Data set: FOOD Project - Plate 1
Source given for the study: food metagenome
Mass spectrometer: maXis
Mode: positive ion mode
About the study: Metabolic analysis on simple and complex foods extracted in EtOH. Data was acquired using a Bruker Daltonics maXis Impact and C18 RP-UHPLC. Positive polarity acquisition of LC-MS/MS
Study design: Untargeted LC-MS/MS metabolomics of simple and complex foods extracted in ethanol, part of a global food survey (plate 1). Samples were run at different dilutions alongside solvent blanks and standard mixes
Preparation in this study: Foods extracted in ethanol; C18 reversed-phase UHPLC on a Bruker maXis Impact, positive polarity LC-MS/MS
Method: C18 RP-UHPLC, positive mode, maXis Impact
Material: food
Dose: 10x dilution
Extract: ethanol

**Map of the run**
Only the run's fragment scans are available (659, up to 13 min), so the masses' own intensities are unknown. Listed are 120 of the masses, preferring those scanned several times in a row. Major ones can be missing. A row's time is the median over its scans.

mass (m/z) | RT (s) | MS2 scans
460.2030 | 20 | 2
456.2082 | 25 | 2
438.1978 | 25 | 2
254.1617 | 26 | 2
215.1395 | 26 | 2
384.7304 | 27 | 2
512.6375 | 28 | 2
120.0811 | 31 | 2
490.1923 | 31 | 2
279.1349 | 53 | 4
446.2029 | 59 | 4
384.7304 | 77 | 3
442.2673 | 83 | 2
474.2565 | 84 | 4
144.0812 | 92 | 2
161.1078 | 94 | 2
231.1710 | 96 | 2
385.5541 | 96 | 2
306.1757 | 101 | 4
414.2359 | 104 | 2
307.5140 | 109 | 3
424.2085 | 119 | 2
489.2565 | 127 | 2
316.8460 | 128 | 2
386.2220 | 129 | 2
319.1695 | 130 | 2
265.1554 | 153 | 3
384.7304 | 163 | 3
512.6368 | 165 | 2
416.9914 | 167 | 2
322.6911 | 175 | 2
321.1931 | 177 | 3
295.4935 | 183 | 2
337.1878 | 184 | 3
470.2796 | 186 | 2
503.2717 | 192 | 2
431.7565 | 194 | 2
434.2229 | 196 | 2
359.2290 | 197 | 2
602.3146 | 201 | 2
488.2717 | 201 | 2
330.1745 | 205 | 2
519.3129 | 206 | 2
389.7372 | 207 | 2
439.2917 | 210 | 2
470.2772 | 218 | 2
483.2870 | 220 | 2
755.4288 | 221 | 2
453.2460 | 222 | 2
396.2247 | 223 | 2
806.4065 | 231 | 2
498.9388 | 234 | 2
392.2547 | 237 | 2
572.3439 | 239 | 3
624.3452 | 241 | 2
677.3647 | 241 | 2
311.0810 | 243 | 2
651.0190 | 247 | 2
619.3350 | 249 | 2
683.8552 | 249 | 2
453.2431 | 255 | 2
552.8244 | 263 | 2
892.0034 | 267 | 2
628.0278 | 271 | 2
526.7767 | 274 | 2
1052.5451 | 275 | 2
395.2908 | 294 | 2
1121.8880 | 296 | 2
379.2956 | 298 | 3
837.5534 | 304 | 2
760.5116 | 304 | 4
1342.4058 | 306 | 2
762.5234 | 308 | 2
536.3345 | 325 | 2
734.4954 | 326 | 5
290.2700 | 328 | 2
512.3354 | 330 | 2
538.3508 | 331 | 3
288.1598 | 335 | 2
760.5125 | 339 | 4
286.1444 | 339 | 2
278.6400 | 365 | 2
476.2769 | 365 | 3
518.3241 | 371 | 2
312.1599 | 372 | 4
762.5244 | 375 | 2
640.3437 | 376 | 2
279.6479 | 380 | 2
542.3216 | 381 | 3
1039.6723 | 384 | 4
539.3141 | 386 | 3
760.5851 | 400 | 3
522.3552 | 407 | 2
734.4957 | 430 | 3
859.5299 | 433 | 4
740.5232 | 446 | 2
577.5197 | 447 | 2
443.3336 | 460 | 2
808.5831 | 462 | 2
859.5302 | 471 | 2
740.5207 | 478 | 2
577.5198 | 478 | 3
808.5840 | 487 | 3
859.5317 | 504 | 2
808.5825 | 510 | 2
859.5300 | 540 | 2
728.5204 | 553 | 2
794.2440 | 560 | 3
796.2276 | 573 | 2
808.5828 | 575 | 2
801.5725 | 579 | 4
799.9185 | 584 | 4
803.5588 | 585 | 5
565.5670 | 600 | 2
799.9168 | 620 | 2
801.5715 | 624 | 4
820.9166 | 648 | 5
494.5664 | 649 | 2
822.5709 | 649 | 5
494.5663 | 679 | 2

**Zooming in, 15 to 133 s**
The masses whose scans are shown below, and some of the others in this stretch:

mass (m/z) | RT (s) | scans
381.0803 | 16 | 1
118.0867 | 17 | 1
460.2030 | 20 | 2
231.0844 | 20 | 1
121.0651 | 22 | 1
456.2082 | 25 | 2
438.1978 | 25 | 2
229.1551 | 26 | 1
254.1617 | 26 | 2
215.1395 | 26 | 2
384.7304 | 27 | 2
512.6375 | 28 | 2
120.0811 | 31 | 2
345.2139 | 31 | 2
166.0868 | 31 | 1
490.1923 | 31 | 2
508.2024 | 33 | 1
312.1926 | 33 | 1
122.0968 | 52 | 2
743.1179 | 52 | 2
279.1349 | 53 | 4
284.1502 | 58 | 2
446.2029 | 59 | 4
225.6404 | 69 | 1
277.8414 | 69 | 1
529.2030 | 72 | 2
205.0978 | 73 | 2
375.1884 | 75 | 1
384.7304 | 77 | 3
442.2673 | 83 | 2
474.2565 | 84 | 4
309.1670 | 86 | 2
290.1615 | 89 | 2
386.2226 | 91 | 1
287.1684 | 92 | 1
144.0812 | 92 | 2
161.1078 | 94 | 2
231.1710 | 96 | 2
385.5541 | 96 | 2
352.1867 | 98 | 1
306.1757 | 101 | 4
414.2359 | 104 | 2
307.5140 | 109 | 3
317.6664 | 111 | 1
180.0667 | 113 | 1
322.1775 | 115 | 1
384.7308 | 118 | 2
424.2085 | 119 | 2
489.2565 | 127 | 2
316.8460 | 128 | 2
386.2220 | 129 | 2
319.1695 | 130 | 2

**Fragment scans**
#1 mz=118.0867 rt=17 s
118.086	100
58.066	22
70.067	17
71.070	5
Ion formula C5H12NO2+; adduct and structure open. A better scan would help confirm this.

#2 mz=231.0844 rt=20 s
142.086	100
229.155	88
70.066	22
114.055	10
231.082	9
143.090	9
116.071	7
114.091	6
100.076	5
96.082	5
Small ions: 114.055 C5H8NO2+, 70.066 C4H8N+.

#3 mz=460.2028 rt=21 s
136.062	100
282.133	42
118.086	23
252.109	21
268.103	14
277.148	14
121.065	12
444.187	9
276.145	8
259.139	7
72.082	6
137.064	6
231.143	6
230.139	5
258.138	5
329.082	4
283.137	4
Small ions: 118.086 C5H12NO2+.

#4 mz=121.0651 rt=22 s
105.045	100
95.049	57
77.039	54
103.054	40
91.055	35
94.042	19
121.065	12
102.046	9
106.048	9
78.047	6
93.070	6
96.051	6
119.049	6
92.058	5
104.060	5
Ion formula C8H9O+; adduct and structure open. Estimated probability 1.00.
Peak assignments: 121.065 C8H9O+ (precursor) | 103.054 C8H7+ | 95.049 C6H7O+ | 94.042 C6H6O+• | 93.070 C7H9+ | 91.055 C7H7+ | 77.039 C6H5+

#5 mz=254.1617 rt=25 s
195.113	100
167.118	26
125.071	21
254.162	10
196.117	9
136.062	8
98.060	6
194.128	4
[M+H]+ of C11H19N5O2; a weak lead is Verpacamide A, NC(N)=NCCCC1NC(=O)C2CCCN2C1=O or something close to it. Estimated probability 0.68.
Peak assignments: 254.162 C11H20N5O2+ (precursor) | 195.113 C10H15N2O2+ | 194.128 C10H16N3O+ | 167.118 C9H15N2O+ | 136.062 C5H6N5+ | 125.071 C6H9N2O+ | 98.060 C5H8NO+

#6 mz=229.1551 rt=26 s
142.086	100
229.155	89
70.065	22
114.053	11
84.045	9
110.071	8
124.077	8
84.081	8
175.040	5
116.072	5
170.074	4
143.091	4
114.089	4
[M]+ of C11H21N2O3; best candidate, uncertain: Tmap, CC(C(=O)N1CCCC1C(=O)[O-])[N+](C)(C)C. Estimated probability 0.64.
Ranked candidates: Tmap, CC(C(=O)N1CCCC1C(=O)[O-])[N+](C)(C)C as [M]+, p=64% | C[N+](C)(C)CCC(=O)N1CCCC1C(=O)O as [M]+ (in silico), p=3% | other, p=33%
Peak assignments: 229.155 C11H21N2O3+ (precursor) | 142.086 C7H12NO2+ | 116.072 C5H10NO2+ | 84.081 C5H10N+ | 84.045 C4H6NO+ | 70.065 C4H8N+

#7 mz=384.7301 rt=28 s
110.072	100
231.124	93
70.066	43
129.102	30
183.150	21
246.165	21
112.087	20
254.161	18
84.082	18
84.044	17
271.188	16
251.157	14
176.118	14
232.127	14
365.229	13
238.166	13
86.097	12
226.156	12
Small ions: 86.097 C5H12N+, 84.082 C5H10N+, 84.044 C4H6NO+, 70.066 C4H8N+.

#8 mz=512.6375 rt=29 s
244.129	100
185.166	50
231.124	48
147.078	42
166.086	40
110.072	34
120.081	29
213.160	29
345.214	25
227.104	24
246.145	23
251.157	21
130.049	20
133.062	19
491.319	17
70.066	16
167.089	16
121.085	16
Small ions: 121.085 C5H13O3+, 120.081 C8H10N+, 70.066 C4H8N+.

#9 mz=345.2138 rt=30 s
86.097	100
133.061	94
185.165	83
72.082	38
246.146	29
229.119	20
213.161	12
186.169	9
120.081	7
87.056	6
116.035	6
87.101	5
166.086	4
Likely formula C15H28N4O5 ([M+H]+, ion C15H29N4O5+). Estimated probability 0.99. Class: Polypeptides.
Ranked candidates for C15H28N4O5 [M+H]+: Val-Leu-Asn, CC(C)CC(NC(=O)C(N)C(C)C)C(=O)NC(CC(N)=O)C(=O)O, p=21% | Val-Ile-Asn, CCC(C)C(NC(=O)C(N)C(C)C)C(=O)NC(CC(N)=O)C(=O)O, p=8% | other, p=71%
Peak assignments: 246.146 C10H20N3O4+ | 229.119 C10H17N2O4+ | 213.161 C11H21N2O2+ | 185.165 C10H21N2O+ | 166.086 C9H12NO2+ | 133.061 C4H9N2O3+ | 120.081 C8H10N+ | 116.035 C4H6NO3+ | 87.056 C3H7N2O+ | 86.097 C5H12N+ | 72.082 C4H10N+

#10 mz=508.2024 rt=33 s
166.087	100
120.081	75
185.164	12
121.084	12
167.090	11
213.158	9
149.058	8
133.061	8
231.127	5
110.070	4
Best ion formula, uncertain: C21H34NO13+. This ion alone may not settle the call. Estimated probability 0.77.
Peak assignments: 166.087 C9H12NO2+ | 120.081 C8H10N+

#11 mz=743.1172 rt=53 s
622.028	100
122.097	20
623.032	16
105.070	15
Small ions: 122.097 C8H12N+, 105.070 C8H9+.

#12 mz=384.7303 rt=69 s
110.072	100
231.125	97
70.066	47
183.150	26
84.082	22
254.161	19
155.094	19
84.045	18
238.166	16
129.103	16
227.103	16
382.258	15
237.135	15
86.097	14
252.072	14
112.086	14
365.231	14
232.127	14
Small ions: 129.103 C6H13N2O+, 112.086 C5H10N3+, 86.097 C5H12N+, 84.045 C4H6NO+.

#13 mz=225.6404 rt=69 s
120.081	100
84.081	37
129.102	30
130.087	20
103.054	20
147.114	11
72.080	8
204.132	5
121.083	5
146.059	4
Unknown.

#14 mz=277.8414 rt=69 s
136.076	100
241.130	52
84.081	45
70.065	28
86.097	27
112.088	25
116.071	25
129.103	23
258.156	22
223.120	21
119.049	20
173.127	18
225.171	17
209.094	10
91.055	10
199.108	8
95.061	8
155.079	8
Small ions: 70.065 C4H8N+.

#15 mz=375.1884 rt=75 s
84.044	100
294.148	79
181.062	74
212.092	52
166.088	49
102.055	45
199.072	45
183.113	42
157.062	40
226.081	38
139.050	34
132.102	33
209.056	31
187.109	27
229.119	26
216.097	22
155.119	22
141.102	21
[M+H]+ of C15H26N4O7; a weak lead is Glu-Asn-Leu, CC(C)CC(NC(=O)C(CC(N)=O)NC(=O)C(N)CCC(=O)O)C(=O)O or something close to it. Estimated probability 0.51.
Ranked candidates for C15H26N4O7 [M+H]+: Glu-Asn-Leu, CC(C)CC(NC(=O)C(CC(N)=O)NC(=O)C(N)CCC(=O)O)C(=O)O, p=11% | Glu-Asn-Ile, CCC(C)C(NC(=O)C(CC(N)=O)NC(=O)C(N)CCC(=O)O)C(=O)O, p=7% | other, p=82%
Peak assignments: 229.119 C10H17N2O4+ | 212.092 C10H14NO4+ | 199.072 C8H11N2O4+ | 187.109 C8H15N2O3+ | 183.113 C9H15N2O2+ | 181.062 C8H9N2O3+ | 157.062 C6H9N2O3+ | 141.102 C7H13N2O+ | 139.050 C6H7N2O2+ | 132.102 C6H14NO2+ | 102.055 C4H8NO2+ | 84.044 C4H6NO+

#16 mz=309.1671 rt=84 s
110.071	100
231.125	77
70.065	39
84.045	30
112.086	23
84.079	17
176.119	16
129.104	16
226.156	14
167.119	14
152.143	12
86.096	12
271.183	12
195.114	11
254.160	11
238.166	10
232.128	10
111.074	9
Neutral losses: C6H12O6 to 129.104. Small ions: 152.143 C10H18N+, 86.096 C5H12N+, 84.045 C4H6NO+, 70.065 C4H8N+.

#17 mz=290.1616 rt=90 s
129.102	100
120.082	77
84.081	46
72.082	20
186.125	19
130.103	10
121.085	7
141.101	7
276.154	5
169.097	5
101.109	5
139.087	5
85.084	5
Small ions: 84.081 C5H10N+, 72.082 C4H10N+.

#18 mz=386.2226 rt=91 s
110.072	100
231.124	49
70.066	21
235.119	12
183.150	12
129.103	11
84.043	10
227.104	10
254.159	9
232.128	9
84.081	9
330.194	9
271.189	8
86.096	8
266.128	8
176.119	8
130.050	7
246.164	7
Small ions: 130.050 C5H8NO3+, 129.103 C6H13N2O+, 86.096 C5H12N+, 84.081 C5H10N+, 70.066 C4H8N+.

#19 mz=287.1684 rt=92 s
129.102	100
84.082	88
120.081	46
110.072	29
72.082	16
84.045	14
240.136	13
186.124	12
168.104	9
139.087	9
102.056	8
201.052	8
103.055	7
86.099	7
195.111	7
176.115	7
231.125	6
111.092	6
Small ions: 102.056 C4H8NO2+, 84.082 C5H10N+, 84.045 C4H6NO+, 72.082 C4H10N+.

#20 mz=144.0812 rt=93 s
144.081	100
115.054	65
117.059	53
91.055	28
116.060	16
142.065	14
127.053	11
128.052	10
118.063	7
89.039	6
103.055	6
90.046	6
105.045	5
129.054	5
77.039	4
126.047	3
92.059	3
Ion formula C10H10N+; adduct and structure open.

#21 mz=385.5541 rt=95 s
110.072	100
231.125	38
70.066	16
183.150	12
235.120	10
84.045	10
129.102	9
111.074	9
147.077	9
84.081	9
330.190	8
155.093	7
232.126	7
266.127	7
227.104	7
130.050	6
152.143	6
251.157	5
Small ions: 152.143 C10H18N+, 130.050 C5H8NO3+, 84.081 C5H10N+, 84.045 C4H6NO+, 70.066 C4H8N+.

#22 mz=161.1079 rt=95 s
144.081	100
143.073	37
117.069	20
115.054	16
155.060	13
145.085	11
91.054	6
[M+H]+ of C10H12N2, probably Tryptamine, NCCc1c[nH]c2ccccc12. Estimated probability 0.83. Class: Indoles and derivatives.
Ranked candidates for C10H12N2 [M+H]+: Tryptamine, NCCc1c[nH]c2ccccc12, p=83% | other, p=17%
Peak assignments: 144.081 C10H10N+ | 143.073 C10H9N+• | 115.054 C9H7+ | 91.054 C7H7+

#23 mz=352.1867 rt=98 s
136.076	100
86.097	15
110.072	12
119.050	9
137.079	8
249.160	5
[M+H]+ of C17H25N3O5; a weak lead is Tyr-Leu-Gly, CC(C)CC(NC(=O)C(N)Cc1ccc(O)cc1)C(=O)NCC(=O)O or something close to it. Estimated probability 0.52.
Ranked candidates for C17H25N3O5 [M+H]+: Tyr-Leu-Gly, CC(C)CC(NC(=O)C(N)Cc1ccc(O)cc1)C(=O)NCC(=O)O, p=40% | Tyr-Ile-Gly, CCC(C)C(NC(=O)C(N)Cc1ccc(O)cc1)C(=O)NCC(=O)O, p=11% | other, p=49%
Peak assignments: 249.160 C14H21N2O2+ | 136.076 C8H10NO+ | 119.050 C8H7O+ | 110.072 C5H8N3+ | 86.097 C5H12N+

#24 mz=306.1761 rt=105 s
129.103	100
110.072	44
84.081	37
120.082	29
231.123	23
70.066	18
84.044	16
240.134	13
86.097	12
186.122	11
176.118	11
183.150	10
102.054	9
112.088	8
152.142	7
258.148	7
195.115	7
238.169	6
Small ions: 102.054 C4H8NO2+, 86.097 C5H12N+, 84.081 C5H10N+, 84.044 C4H6NO+, 70.066 C4H8N+.

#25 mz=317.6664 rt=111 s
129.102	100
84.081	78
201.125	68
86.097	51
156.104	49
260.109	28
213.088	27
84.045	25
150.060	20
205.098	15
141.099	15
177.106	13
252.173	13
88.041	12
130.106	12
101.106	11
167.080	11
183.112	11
Small ions: 86.097 C5H12N+, 84.081 C5H10N+, 84.045 C4H6NO+.

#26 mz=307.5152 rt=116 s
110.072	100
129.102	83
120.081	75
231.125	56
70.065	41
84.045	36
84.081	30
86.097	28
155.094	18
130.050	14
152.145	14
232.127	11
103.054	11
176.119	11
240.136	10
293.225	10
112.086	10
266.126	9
Small ions: 103.054 C8H7+, 86.097 C5H12N+, 84.081 C5H10N+, 84.045 C4H6NO+, 70.065 C4H8N+.

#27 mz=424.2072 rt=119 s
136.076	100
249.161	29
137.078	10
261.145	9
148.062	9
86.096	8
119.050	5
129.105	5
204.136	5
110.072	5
[M+H]+ of C20H29N3O7; a weak lead is Tyr-Ile-Glu, CCC(C)C(NC(=O)C(N)Cc1ccc(O)cc1)C(=O)NC(CCC(=O)O)C(=O)O or something close to it. Estimated probability 0.53.
Peak assignments: 261.145 C11H21N2O5+ | 249.161 C14H21N2O2+ | 204.136 C8H18N3O3+ | 136.076 C8H10NO+ | 119.050 C8H7O+ | 110.072 C5H8N3+ | 86.096 C5H12N+

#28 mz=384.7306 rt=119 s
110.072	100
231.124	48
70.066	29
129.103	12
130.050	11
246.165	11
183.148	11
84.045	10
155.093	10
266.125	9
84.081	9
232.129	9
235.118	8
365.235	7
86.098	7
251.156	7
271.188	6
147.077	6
Small ions: 130.050 C5H8NO3+, 86.098 C5H12N+, 84.081 C5H10N+, 84.045 C4H6NO+, 70.066 C4H8N+.

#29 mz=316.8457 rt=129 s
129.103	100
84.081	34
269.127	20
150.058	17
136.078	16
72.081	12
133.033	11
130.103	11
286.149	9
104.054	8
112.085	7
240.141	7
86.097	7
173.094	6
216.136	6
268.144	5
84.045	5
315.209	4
Small ions: 86.097 C5H12N+, 84.081 C5H10N+, 72.081 C4H10N+.

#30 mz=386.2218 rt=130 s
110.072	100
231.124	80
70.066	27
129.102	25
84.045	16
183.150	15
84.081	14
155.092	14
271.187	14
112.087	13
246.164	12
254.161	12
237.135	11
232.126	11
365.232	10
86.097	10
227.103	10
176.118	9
Small ions: 86.097 C5H12N+, 84.081 C5H10N+, 84.045 C4H6NO+, 70.066 C4H8N+.

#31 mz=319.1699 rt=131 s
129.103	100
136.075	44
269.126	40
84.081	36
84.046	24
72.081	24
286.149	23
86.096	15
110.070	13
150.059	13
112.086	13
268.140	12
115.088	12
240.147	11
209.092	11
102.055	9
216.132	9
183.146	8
Small ions: 129.103 C6H13N2O+, 115.088 C5H11N2O+, 102.055 C4H8NO2+, 86.096 C5H12N+, 84.081 C5H10N+, 72.081 C4H10N+.

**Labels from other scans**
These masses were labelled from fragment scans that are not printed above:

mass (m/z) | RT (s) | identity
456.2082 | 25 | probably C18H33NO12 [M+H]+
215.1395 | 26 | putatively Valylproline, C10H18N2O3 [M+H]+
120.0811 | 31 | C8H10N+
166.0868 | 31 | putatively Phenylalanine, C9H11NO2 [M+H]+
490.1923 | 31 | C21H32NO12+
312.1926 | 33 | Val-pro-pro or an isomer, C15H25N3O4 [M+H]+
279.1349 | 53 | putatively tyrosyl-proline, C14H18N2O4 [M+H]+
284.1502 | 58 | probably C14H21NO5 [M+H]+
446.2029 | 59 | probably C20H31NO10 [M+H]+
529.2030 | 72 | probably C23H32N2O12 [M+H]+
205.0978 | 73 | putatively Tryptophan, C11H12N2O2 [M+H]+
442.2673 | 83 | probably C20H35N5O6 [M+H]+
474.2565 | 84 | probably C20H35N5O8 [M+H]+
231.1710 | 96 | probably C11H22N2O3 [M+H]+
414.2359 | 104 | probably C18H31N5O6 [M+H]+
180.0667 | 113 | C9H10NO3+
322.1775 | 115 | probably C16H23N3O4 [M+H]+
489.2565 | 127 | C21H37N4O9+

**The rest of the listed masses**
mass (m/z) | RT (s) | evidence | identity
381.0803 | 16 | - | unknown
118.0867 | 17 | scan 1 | probably C5H12NO2+
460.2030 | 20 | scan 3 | unknown
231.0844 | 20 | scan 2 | unknown
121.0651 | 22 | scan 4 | C8H9O+
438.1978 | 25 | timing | probably [M+H-H2O]+ of the molecule that gives 456.2082 (C18H33NO12)
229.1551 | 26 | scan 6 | tentatively Tmap, C11H21N2O3 [M]+
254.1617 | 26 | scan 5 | tentatively Verpacamide A or an isomer, C11H19N5O2 [M+H]+
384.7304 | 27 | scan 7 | unknown
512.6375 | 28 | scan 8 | unknown
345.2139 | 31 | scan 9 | probably C15H28N4O5 [M+H]+
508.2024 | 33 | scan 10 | tentatively C21H34NO13+
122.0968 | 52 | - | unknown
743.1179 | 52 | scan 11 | unknown
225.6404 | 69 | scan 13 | unknown
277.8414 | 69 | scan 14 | unknown
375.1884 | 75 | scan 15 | tentatively Glu-Asn-Leu or an isomer, C15H26N4O7 [M+H]+
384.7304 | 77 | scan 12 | unknown
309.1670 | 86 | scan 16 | unknown
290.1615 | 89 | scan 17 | unknown
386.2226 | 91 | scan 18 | unknown
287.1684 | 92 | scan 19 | unknown
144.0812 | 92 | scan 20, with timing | probably [M+H-NH3]+ of the molecule that gives 161.1078 (likely Tryptamine)
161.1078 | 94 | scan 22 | likely Tryptamine, C10H12N2 [M+H]+
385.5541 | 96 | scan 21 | unknown
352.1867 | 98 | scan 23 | tentatively Tyr-Leu-Gly or an isomer, C17H25N3O5 [M+H]+
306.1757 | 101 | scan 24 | unknown
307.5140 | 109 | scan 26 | unknown
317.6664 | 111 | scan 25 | unknown
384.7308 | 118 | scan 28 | unknown
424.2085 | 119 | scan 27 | tentatively Tyr-Ile-Glu or an isomer, C20H29N3O7 [M+H]+
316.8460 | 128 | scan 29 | unknown
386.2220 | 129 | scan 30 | unknown
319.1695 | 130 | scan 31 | unknown

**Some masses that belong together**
- At 25 s, 2 masses probably come from one molecule, C18H33NO12: 456.2082 [M+H]+ and 438.1978 [M+H-H2O]+.
- At 94 s, 2 masses probably come from one molecule, likely Tryptamine (C10H12N2): 161.1078 [M+H]+ and 144.0812 [M+H-NH3]+.